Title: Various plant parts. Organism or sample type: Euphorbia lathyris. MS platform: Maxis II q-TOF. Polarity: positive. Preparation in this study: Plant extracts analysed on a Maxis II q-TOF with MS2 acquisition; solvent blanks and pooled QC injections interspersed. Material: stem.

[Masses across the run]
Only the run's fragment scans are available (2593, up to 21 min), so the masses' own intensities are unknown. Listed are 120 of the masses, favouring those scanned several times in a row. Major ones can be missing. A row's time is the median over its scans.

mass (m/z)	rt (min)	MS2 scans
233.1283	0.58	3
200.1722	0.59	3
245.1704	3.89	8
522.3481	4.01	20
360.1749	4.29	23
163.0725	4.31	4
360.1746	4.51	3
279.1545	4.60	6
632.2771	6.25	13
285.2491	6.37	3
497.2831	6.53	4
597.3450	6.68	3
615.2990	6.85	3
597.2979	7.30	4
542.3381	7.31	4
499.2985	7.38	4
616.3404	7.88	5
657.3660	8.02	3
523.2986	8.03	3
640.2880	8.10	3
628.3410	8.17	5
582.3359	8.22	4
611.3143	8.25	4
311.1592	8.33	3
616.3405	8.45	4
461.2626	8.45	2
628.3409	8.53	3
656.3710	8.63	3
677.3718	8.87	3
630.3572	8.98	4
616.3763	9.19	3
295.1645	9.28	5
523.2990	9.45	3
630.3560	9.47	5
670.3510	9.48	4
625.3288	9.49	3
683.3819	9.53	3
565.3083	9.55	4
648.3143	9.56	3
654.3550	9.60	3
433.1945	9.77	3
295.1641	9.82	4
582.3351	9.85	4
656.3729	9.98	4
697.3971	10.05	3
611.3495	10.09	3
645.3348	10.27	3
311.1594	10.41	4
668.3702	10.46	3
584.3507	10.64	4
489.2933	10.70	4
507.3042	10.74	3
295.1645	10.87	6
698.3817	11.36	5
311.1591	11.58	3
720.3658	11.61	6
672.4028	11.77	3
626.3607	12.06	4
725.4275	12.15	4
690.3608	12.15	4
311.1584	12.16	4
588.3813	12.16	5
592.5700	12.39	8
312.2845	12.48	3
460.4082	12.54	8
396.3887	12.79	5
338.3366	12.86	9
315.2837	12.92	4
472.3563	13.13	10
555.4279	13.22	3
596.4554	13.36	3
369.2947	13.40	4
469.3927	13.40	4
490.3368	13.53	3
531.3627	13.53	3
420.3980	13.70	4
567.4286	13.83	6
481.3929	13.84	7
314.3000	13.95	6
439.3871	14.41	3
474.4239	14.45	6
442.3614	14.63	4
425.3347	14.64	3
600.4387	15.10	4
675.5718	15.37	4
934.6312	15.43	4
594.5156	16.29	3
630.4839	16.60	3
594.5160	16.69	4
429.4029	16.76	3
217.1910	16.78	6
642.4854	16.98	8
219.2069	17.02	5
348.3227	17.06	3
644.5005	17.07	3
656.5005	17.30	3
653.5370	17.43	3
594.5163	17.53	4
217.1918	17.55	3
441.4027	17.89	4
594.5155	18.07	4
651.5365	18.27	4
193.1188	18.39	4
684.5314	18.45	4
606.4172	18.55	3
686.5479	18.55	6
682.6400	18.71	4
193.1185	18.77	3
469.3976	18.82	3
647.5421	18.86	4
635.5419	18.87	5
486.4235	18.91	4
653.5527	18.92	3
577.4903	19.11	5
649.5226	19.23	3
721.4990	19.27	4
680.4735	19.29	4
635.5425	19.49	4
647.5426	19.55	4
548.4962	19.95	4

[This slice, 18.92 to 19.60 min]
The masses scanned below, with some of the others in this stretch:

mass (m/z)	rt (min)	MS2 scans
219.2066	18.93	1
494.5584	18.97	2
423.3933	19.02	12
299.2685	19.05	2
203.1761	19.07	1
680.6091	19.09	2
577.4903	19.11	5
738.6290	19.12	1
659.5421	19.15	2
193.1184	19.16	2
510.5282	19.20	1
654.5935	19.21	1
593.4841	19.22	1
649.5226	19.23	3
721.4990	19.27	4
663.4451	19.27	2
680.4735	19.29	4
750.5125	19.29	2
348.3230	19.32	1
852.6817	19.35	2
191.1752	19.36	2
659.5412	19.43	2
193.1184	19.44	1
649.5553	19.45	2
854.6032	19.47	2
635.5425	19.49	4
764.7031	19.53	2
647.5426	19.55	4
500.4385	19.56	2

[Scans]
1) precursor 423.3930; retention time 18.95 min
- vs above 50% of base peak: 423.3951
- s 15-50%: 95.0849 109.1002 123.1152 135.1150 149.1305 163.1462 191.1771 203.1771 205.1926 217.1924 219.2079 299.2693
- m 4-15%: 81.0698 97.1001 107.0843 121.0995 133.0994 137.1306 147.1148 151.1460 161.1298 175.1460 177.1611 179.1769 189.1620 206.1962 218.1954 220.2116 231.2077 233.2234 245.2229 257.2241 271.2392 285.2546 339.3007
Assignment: Best ion formula, uncertain: C31H51+. This scan alone may not settle the call.
Annotated peaks: 81.0698 C6H9+ | 95.0849 C7H11+ | 97.1001 C7H13+ | 107.0843 C8H11+ | 109.1002 C8H13+ | 121.0995 C9H13+ | 123.1152 C9H15+ | 133.0994 C10H13+ | 135.1150 C10H15+ | 137.1306 C10H17+ | 147.1148 C11H15+ | 149.1305 C11H17+ | 151.1460 C11H19+ | 163.1462 C12H19+ | 175.1460 C13H19+ | 189.1620 C14H21+ | 191.1771 C14H23+ | 203.1771 C15H23+ | 205.1926 C15H25+ | 217.1924 C16H25+ | 219.2079 C16H27+ | 231.2077 C17H27+ | 233.2234 C17H29+ | 245.2229 C18H29+ | 257.2241 C19H29+ | 271.2392 C20H31+ | 285.2546 C21H33+ | 299.2693 C22H35+ | 339.3007 C25H39+ | 423.3951 precursor

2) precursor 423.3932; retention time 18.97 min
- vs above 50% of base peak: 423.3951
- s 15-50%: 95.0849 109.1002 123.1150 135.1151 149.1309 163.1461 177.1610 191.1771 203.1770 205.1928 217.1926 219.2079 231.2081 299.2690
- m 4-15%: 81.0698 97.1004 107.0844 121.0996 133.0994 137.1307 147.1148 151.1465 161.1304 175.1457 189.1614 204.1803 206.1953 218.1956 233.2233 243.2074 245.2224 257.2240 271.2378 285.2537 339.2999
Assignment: Best ion formula, uncertain: C31H51+. This scan alone may not settle the call.
Annotated peaks: 81.0698 C6H9+ | 95.0849 C7H11+ | 97.1004 C7H13+ | 107.0844 C8H11+ | 109.1002 C8H13+ | 121.0996 C9H13+ | 123.1150 C9H15+ | 133.0994 C10H13+ | 135.1151 C10H15+ | 137.1307 C10H17+ | 147.1148 C11H15+ | 149.1309 C11H17+ | 151.1465 C11H19+ | 161.1304 C12H17+ | 163.1461 C12H19+ | 175.1457 C13H19+ | 189.1614 C14H21+ | 191.1771 C14H23+ | 203.1770 C15H23+ | 205.1928 C15H25+ | 217.1926 C16H25+ | 219.2079 C16H27+ | 231.2081 C17H27+ | 233.2233 C17H29+ | 243.2074 C18H27+ | 257.2240 C19H29+ | 339.2999 C25H39+ | 423.3951 precursor

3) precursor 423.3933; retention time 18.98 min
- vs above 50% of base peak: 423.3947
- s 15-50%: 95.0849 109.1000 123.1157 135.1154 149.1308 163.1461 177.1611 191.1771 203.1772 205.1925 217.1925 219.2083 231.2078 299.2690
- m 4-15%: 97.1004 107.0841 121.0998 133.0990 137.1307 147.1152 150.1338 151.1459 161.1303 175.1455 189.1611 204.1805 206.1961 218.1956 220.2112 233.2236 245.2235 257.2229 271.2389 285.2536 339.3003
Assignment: Best ion formula, uncertain: C31H51+. This scan alone may not settle the call.
Annotated peaks: 95.0849 C7H11+ | 97.1004 C7H13+ | 107.0841 C8H11+ | 109.1000 C8H13+ | 121.0998 C9H13+ | 123.1157 C9H15+ | 133.0990 C10H13+ | 135.1154 C10H15+ | 137.1307 C10H17+ | 147.1152 C11H15+ | 149.1308 C11H17+ | 161.1303 C12H17+ | 163.1461 C12H19+ | 189.1611 C14H21+ | 191.1771 C14H23+ | 203.1772 C15H23+ | 205.1925 C15H25+ | 217.1925 C16H25+ | 219.2083 C16H27+ | 231.2078 C17H27+ | 233.2236 C17H29+ | 245.2235 C18H29+ | 257.2229 C19H29+ | 271.2389 C20H31+ | 339.3003 C25H39+ | 423.3947 precursor

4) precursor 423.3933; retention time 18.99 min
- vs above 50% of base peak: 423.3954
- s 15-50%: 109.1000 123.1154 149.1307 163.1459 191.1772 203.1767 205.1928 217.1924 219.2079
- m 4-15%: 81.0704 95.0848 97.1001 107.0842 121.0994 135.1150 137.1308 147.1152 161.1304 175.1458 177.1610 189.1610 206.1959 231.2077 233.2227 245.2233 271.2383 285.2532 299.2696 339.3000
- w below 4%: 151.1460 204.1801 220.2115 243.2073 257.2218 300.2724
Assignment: Best ion formula, uncertain: C31H51+. This scan alone may not settle the call.
Annotated peaks: 81.0704 C6H9+ | 95.0848 C7H11+ | 97.1001 C7H13+ | 107.0842 C8H11+ | 109.1000 C8H13+ | 121.0994 C9H13+ | 123.1154 C9H15+ | 135.1150 C10H15+ | 137.1308 C10H17+ | 147.1152 C11H15+ | 149.1307 C11H17+ | 151.1460 C11H19+ | 161.1304 C12H17+ | 163.1459 C12H19+ | 175.1458 C13H19+ | 191.1772 C14H23+ | 203.1767 C15H23+ | 205.1928 C15H25+ | 217.1924 C16H25+ | 219.2079 C16H27+ | 231.2077 C17H27+ | 245.2233 C18H29+ | 271.2383 C20H31+ | 299.2696 C22H35+ | 339.3000 C25H39+ | 423.3954 precursor

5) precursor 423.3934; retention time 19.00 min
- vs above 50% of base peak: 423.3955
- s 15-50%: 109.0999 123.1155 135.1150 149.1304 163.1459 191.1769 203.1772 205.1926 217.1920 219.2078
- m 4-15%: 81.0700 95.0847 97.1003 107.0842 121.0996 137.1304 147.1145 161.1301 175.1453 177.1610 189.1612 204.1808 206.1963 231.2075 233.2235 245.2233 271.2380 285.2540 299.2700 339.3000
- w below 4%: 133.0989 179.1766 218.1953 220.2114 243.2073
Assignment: Best ion formula, uncertain: C31H51+. This scan alone may not settle the call.
Annotated peaks: 81.0700 C6H9+ | 95.0847 C7H11+ | 97.1003 C7H13+ | 107.0842 C8H11+ | 109.0999 C8H13+ | 121.0996 C9H13+ | 123.1155 C9H15+ | 135.1150 C10H15+ | 137.1304 C10H17+ | 149.1304 C11H17+ | 163.1459 C12H19+ | 189.1612 C14H21+ | 191.1769 C14H23+ | 203.1772 C15H23+ | 205.1926 C15H25+ | 217.1920 C16H25+ | 219.2078 C16H27+ | 231.2075 C17H27+ | 233.2235 C17H29+ | 245.2233 C18H29+ | 285.2540 C21H33+ | 299.2700 C22H35+ | 339.3000 C25H39+ | 423.3955 precursor

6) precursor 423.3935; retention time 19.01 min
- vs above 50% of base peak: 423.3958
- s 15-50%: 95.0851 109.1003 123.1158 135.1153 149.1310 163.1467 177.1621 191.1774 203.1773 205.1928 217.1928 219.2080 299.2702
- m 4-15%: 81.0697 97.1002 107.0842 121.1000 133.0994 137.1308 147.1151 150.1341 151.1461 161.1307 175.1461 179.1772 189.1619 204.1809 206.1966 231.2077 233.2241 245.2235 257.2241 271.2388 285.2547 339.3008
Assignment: Best ion formula, uncertain: C31H51+. This scan alone may not settle the call.
Annotated peaks: 81.0697 C6H9+ | 95.0851 C7H11+ | 97.1002 C7H13+ | 107.0842 C8H11+ | 109.1003 C8H13+ | 121.1000 C9H13+ | 123.1158 C9H15+ | 133.0994 C10H13+ | 135.1153 C10H15+ | 137.1308 C10H17+ | 147.1151 C11H15+ | 149.1310 C11H17+ | 151.1461 C11H19+ | 161.1307 C12H17+ | 163.1467 C12H19+ | 175.1461 C13H19+ | 177.1621 C13H21+ | 179.1772 C13H23+ | 189.1619 C14H21+ | 191.1774 C14H23+ | 203.1773 C15H23+ | 205.1928 C15H25+ | 217.1928 C16H25+ | 219.2080 C16H27+ | 231.2077 C17H27+ | 233.2241 C17H29+ | 245.2235 C18H29+ | 257.2241 C19H29+ | 271.2388 C20H31+ | 285.2547 C21H33+ | 299.2702 C22H35+ | 339.3008 C25H39+ | 423.3958 precursor

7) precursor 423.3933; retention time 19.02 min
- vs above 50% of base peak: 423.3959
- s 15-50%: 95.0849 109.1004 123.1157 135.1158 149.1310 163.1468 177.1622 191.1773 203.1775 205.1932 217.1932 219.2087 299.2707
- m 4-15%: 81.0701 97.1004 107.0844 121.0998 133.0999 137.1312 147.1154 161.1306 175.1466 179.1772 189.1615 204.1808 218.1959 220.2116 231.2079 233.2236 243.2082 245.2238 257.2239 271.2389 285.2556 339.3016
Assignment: Best ion formula, uncertain: C31H51+. This scan alone may not settle the call.
Annotated peaks: 81.0701 C6H9+ | 95.0849 C7H11+ | 97.1004 C7H13+ | 107.0844 C8H11+ | 109.1004 C8H13+ | 121.0998 C9H13+ | 123.1157 C9H15+ | 133.0999 C10H13+ | 135.1158 C10H15+ | 137.1312 C10H17+ | 147.1154 C11H15+ | 149.1310 C11H17+ | 161.1306 C12H17+ | 163.1468 C12H19+ | 175.1466 C13H19+ | 177.1622 C13H21+ | 179.1772 C13H23+ | 189.1615 C14H21+ | 191.1773 C14H23+ | 203.1775 C15H23+ | 205.1932 C15H25+ | 217.1932 C16H25+ | 219.2087 C16H27+ | 231.2079 C17H27+ | 233.2236 C17H29+ | 243.2082 C18H27+ | 245.2238 C18H29+ | 257.2239 C19H29+ | 271.2389 C20H31+ | 285.2556 C21H33+ | 299.2707 C22H35+ | 339.3016 C25H39+ | 423.3959 precursor

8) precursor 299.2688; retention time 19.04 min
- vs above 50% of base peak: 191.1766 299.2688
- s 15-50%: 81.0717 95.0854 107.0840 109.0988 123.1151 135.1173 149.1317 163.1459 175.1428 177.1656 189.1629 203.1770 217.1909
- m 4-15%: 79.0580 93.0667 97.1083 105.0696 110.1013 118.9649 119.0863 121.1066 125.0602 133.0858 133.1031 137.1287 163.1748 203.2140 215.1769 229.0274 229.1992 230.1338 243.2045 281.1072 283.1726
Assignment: Neutral losses: C4H8 to 243.2045. Low-mass fragments fit 135.1173 C10H15+. Formula candidates: C17H35N2O2+, score 0.34. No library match.

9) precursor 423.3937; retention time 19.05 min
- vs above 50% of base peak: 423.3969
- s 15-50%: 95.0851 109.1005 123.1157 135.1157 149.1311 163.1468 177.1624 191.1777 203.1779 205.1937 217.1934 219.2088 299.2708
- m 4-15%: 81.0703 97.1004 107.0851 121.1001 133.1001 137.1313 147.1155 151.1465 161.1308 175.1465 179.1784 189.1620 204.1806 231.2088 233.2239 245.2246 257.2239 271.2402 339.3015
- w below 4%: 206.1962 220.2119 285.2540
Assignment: Best ion formula, uncertain: C31H51+. This scan alone may not settle the call.
Annotated peaks: 81.0703 C6H9+ | 95.0851 C7H11+ | 97.1004 C7H13+ | 107.0851 C8H11+ | 109.1005 C8H13+ | 121.1001 C9H13+ | 123.1157 C9H15+ | 133.1001 C10H13+ | 135.1157 C10H15+ | 137.1313 C10H17+ | 147.1155 C11H15+ | 149.1311 C11H17+ | 151.1465 C11H19+ | 161.1308 C12H17+ | 163.1468 C12H19+ | 175.1465 C13H19+ | 177.1624 C13H21+ | 179.1784 C13H23+ | 189.1620 C14H21+ | 191.1777 C14H23+ | 203.1779 C15H23+ | 205.1937 C15H25+ | 217.1934 C16H25+ | 219.2088 C16H27+ | 231.2088 C17H27+ | 233.2239 C17H29+ | 245.2246 C18H29+ | 257.2239 C19H29+ | 271.2402 C20H31+ | 285.2540 C21H33+ | 299.2708 C22H35+ | 339.3015 C25H39+ | 423.3969 precursor

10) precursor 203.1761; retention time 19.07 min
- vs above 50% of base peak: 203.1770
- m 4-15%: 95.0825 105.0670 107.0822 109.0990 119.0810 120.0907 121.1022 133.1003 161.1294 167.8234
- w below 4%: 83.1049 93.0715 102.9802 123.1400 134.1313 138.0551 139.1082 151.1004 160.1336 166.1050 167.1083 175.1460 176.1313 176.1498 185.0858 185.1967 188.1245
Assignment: Neutral losses: C2H4 to 175.1460, C3H6 to 161.1294. Formula candidates: C10H23N2O2+, score 0.11. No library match.

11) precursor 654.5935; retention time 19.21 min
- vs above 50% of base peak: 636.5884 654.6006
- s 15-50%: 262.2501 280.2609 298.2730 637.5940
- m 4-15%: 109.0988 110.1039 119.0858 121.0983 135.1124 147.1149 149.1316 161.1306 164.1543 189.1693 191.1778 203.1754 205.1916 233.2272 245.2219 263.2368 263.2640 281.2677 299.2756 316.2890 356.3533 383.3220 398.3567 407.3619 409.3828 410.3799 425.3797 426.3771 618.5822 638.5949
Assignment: Ion C40H80NO5+, likely [M+H]+ of C40H79NO5; structure open. Class: Sphingolipids.
Annotated peaks: 119.0858 C9H11+ | 147.1149 C11H15+ | 149.1316 C11H17+ | 161.1306 C12H17+ | 191.1778 C14H23+ | 233.2272 C17H29+ | 262.2501 C18H32N+ | 263.2368 C18H31O+ | 280.2609 C18H34NO+ | 298.2730 C18H36NO2+ | 356.3533 C22H46NO2+ | 618.5822 C40H76NO3+ | 636.5884 C40H78NO4+ | 654.6006 precursor

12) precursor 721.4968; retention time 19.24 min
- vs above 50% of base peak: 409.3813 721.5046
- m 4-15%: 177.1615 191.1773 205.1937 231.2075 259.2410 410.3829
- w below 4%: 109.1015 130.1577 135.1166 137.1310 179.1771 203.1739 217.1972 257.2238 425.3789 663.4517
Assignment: Formula candidates: C40H69N2O9+, score 0.13. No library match.

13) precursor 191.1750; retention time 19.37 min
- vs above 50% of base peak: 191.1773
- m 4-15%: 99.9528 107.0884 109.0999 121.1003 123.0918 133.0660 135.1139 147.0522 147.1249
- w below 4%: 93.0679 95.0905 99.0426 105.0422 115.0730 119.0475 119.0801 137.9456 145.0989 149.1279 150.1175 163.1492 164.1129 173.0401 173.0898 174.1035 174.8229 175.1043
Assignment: Neutral losses: C3H6 to 149.1279. Low-mass fragments fit 147.1249 C5H15N4O+. No formula scored well. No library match.

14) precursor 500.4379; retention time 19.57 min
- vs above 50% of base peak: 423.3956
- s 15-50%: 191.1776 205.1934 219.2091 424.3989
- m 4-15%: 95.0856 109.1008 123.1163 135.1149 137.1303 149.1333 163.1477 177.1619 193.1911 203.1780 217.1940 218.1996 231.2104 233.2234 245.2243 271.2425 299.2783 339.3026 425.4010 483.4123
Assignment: Low-mass fragments fit 149.1333 C11H17+. Formula candidates: C28H58N3O4+, score 0.10. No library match.

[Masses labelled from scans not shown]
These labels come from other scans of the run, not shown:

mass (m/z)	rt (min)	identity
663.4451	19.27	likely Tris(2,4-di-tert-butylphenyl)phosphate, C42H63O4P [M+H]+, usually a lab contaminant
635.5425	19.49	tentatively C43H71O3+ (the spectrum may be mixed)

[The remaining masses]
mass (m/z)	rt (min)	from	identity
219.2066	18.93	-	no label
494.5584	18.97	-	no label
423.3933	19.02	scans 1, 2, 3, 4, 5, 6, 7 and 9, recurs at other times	tentatively C31H51+ (perhaps background, or a peak's tail)
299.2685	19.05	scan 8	no label
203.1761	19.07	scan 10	no label
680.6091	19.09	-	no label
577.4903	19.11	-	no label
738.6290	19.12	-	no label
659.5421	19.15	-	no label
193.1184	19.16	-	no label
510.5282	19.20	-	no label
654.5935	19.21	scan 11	probably C40H79NO5 [M+H]+
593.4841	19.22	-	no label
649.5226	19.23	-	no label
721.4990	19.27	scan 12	no label
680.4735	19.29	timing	probably [M+NH4]+ of the molecule that gives 663.4451 (likely Tris(2,4-di-tert-butylphenyl)phosphate), usually a lab contaminant
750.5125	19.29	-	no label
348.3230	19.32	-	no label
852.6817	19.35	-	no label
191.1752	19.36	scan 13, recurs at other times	no label (perhaps background, or a peak's tail)
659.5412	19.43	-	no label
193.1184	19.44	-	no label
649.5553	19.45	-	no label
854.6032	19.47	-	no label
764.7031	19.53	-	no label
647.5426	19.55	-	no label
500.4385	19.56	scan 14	no label

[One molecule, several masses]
- At 19.27 min, 2 masses probably come from one molecule, likely Tris(2,4-di-tert-butylphenyl)phosphate (C42H63O4P), usually a lab contaminant: 663.4451 [M+H]+ and 680.4735 [M+NH4]+.